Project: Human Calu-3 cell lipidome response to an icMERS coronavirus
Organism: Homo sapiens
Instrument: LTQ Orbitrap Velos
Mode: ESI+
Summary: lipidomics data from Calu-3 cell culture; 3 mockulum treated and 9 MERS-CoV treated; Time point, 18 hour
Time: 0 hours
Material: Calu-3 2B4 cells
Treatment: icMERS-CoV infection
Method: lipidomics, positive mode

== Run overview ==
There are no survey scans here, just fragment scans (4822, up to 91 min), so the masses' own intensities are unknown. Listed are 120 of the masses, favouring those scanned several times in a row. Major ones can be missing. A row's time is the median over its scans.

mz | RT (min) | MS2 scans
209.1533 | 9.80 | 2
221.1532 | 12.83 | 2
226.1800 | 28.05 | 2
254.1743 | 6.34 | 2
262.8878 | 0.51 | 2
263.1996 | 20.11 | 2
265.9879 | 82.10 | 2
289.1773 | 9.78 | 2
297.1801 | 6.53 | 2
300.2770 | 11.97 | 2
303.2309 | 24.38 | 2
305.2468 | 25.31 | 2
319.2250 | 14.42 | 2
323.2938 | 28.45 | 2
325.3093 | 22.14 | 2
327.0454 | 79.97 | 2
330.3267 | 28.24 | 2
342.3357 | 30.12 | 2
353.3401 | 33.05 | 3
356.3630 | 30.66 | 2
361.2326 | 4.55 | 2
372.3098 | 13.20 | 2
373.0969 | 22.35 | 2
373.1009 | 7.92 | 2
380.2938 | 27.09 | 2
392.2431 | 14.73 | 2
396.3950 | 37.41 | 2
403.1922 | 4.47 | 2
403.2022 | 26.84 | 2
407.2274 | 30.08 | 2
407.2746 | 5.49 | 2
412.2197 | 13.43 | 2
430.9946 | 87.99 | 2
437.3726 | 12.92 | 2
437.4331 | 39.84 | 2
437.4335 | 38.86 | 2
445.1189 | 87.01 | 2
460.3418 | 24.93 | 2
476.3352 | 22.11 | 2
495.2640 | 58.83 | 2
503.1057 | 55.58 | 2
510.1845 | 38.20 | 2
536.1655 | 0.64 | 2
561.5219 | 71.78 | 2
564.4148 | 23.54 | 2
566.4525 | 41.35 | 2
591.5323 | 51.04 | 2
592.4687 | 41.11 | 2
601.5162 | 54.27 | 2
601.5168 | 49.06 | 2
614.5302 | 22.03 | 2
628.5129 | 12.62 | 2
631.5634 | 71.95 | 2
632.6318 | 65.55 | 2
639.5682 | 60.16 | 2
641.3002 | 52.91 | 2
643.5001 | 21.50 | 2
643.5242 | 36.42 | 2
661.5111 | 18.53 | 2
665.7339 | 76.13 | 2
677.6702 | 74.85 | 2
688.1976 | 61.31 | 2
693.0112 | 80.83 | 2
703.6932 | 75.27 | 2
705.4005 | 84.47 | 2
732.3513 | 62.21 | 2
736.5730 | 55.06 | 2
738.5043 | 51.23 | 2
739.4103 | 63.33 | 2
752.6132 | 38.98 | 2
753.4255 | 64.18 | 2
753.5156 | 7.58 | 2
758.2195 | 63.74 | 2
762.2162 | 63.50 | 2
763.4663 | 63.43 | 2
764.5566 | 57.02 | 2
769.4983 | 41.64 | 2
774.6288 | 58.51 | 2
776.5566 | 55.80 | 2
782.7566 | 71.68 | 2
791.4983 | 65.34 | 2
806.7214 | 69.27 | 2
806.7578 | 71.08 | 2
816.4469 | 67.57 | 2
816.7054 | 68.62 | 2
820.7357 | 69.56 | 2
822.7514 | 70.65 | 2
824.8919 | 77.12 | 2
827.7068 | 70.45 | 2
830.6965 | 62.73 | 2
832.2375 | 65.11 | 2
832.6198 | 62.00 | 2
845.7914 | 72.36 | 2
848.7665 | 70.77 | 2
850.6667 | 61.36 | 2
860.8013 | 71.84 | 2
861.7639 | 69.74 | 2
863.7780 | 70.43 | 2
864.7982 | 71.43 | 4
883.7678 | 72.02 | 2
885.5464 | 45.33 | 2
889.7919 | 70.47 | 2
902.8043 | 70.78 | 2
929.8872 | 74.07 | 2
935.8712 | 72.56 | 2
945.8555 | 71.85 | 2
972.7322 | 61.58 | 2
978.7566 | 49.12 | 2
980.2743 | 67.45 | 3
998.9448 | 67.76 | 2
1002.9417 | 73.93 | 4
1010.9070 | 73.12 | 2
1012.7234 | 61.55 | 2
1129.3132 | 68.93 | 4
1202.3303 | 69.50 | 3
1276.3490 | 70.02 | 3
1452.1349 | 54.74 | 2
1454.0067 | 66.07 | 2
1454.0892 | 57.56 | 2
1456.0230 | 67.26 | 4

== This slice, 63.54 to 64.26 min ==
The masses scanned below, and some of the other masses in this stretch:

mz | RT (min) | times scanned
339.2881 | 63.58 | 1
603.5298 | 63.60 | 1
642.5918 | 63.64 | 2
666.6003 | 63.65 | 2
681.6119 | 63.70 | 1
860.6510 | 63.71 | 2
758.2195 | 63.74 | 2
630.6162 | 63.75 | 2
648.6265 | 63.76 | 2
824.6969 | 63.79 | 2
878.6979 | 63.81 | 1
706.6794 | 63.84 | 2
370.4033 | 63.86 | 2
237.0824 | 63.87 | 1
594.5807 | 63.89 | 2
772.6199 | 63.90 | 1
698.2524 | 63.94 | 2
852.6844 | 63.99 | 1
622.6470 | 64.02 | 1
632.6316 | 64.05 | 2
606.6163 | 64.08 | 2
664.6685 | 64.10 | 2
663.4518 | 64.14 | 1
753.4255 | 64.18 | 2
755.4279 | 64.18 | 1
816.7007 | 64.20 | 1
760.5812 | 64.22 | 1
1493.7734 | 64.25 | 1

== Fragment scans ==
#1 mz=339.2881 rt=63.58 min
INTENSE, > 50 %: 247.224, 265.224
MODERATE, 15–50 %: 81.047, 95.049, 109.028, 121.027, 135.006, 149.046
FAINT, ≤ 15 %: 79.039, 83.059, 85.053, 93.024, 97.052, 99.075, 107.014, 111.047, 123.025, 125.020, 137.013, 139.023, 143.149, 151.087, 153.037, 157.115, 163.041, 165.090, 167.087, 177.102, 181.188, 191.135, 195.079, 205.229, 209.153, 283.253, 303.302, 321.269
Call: Tentative composition C21H39O3+. This scan alone may not settle the call. Much of the strong signal is not assigned to this ion.

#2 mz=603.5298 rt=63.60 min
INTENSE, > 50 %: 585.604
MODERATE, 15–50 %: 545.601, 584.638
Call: Tentative composition C39H71O4+. This scan alone may not settle the call.

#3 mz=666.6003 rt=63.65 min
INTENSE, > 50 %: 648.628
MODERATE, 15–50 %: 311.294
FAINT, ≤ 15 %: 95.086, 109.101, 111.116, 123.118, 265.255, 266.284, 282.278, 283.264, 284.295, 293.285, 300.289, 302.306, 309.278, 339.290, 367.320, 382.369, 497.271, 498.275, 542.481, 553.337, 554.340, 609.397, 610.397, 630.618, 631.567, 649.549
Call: Ion formula C41H80NO5+; adduct and structure open. Much of the strong signal is not assigned to this ion.

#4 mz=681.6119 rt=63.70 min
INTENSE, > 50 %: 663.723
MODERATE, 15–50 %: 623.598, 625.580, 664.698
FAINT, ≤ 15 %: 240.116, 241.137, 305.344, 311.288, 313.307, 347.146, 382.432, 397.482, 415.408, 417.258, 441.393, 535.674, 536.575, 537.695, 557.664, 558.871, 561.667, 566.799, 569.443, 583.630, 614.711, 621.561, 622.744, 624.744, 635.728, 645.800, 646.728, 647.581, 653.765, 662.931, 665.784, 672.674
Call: Likely inorganic or metal-containing ion. (p = 0.65)

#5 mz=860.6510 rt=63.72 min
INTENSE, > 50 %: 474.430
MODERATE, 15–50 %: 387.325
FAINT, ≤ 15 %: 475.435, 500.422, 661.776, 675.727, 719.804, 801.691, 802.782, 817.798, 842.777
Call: Ion formula C51H91NO7P+; adduct and structure open. This scan alone may not settle the call. (p = 0.91).
Peaks:
  387.325 C26H43O2+
  474.430 C31H56NO2+

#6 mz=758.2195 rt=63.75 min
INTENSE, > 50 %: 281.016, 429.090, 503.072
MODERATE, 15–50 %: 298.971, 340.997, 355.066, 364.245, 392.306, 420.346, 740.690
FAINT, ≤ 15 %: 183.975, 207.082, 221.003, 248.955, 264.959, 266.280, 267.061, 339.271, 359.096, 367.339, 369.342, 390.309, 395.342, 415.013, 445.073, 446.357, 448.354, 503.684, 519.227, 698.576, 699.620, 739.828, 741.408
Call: Likely siloxane background ion. This scan alone may not settle the call. (p = 0.93)

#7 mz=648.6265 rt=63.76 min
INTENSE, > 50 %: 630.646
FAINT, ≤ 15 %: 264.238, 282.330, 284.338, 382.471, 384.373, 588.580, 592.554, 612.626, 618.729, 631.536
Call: Likely inorganic or metal-containing ion. (p = 0.80)

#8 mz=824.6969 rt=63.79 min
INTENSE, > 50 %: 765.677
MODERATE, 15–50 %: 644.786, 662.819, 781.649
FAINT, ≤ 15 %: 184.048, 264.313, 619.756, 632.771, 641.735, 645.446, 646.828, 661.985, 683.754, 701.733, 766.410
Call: Tentative composition C49H94NO8+. This scan alone may not settle the call.

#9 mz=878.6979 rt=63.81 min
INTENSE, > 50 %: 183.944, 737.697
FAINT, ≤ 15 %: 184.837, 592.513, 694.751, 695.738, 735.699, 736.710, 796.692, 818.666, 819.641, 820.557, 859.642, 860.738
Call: Tentative composition C52H97NO7P+. This ion alone may not settle the call.

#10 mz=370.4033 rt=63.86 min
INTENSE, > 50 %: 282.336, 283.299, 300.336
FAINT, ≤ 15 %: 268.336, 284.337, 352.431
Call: Ion formula C24H52NO+; adduct and structure open. This scan alone may not settle the call.

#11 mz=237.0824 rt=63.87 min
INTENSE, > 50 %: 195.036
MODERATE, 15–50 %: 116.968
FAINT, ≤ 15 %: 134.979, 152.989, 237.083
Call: Likely inorganic or metal-containing ion. (p = 0.93)

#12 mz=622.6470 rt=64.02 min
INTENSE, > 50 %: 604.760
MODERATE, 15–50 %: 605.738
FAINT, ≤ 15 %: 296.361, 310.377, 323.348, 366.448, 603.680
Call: Ion formula C41H84NO2+; adduct and structure open. This scan alone may not settle the call.

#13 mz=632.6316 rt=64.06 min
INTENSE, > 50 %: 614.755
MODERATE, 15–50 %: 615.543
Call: Likely inorganic or metal-containing ion. (p = 0.80)

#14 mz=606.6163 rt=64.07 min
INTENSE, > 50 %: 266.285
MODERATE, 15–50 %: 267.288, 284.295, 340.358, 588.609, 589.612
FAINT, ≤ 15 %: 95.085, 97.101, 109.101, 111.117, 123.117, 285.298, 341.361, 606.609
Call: Likely formula C40H79NO2 ([M+H]+, ion C40H80NO2+). (p = 0.89).
Peaks:
  266.285 C18H36N+
  284.295 C18H38NO+
  340.358 C22H46NO+
  588.609 C40H78NO+ (loss of H2O)

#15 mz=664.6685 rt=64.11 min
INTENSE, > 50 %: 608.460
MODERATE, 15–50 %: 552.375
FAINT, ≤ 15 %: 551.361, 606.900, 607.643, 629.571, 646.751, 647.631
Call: Likely inorganic or metal-containing ion. This scan alone may not settle the call. (p = 0.78)

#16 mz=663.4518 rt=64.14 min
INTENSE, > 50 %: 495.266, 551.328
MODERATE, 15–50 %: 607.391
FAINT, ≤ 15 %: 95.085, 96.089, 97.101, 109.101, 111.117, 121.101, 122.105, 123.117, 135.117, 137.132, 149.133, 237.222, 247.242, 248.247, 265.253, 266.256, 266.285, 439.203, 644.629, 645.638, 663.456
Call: Likely Tris(2,4-di-tert-butylphenyl)phosphate, CC(C)(C)c1ccc(OP(=O)(Oc2ccc(C(C)(C)C)cc2C(C)(C)C)Oc2ccc(C(C)(C)C)cc2C(C)(C)C)c(C(C)(C)C)c1 or a close isomer (C42H63O4P, [M+H]+). (p = 0.74).
Structure candidates for C42H63O4P [M+H]+, most likely first:
  Tris(2,4-di-tert-butylphenyl)phosphate, CC(C)(C)c1ccc(OP(=O)(Oc2ccc(C(C)(C)C)cc2C(C)(C)C)Oc2ccc(C(C)(C)C)cc2C(C)(C)C)c(C(C)(C)C)c1: 39%
  tris(3,5-ditert-butylphenyl) phosphate, CC(C)(C)c1cc(OP(=O)(Oc2cc(C(C)(C)C)cc(C(C)(C)C)c2)Oc2cc(C(C)(C)C)cc(C(C)(C)C)c2)cc(C(C)(C)C)c1: 4%
  other: 57%
Peaks:
  95.085 C7H11+
  97.101 C7H13+
  109.101 C8H13+
  439.203 C26H32O4P+
  495.266 C30H40O4P+
  551.328 C34H48O4P+
  607.391 C38H56O4P+ (loss of C4H8)
  663.456 precursor

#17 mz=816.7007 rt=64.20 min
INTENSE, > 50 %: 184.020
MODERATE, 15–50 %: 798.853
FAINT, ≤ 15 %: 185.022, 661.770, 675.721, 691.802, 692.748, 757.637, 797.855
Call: Ion formula C47H96N2O6P+; adduct and structure open. The selected precursor is its M+1 isotope peak.

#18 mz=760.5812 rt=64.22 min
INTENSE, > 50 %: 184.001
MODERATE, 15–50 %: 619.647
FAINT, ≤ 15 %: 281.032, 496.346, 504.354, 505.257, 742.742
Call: Likely the lipid PC 34:1 (C42H82NO8P, [M+H]+). (p = 0.72).
Peaks:
  184.001 C3H7NO6P+

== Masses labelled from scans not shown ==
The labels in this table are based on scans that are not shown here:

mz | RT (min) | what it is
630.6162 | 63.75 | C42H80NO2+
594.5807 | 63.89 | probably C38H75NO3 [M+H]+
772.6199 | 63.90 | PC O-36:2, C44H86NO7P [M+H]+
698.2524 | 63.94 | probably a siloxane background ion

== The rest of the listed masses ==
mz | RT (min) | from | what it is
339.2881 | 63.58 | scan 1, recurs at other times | tentatively C21H39O3+ (the spectrum may be mixed) (perhaps background, or a peak's tail)
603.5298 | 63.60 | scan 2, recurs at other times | tentatively C39H71O4+ (perhaps background, or a peak's tail)
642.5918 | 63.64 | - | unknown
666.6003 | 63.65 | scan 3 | probably C41H80NO5+ (the spectrum may be mixed)
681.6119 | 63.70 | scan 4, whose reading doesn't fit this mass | unknown
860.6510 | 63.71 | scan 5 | probably C51H91NO7P+
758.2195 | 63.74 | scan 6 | probably a siloxane background ion
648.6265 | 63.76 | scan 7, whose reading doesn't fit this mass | unknown
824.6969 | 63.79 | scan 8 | tentatively C49H94NO8+
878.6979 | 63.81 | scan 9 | tentatively C52H97NO7P+
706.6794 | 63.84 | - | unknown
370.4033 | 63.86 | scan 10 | probably C24H52NO+
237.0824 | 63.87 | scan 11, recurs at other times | probably an inorganic or metal-containing ion (perhaps background, or a peak's tail)
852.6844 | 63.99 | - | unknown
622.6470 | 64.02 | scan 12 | probably C41H84NO2+
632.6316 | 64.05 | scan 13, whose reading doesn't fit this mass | unknown
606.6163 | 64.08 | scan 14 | probably C40H79NO2 [M+H]+
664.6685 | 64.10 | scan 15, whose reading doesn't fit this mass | unknown
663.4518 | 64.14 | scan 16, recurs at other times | likely Tris(2,4-di-tert-butylphenyl)phosphate or an isomer, C42H63O4P [M+H]+, usually a lab contaminant (perhaps background, or a peak's tail)
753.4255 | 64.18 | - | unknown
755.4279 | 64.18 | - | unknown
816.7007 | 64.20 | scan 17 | perhaps an isotope peak of C47H96N2O6P+
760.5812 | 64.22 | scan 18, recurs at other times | likely PC 34:1, C42H82NO8P [M+H]+ (perhaps background, or a peak's tail)
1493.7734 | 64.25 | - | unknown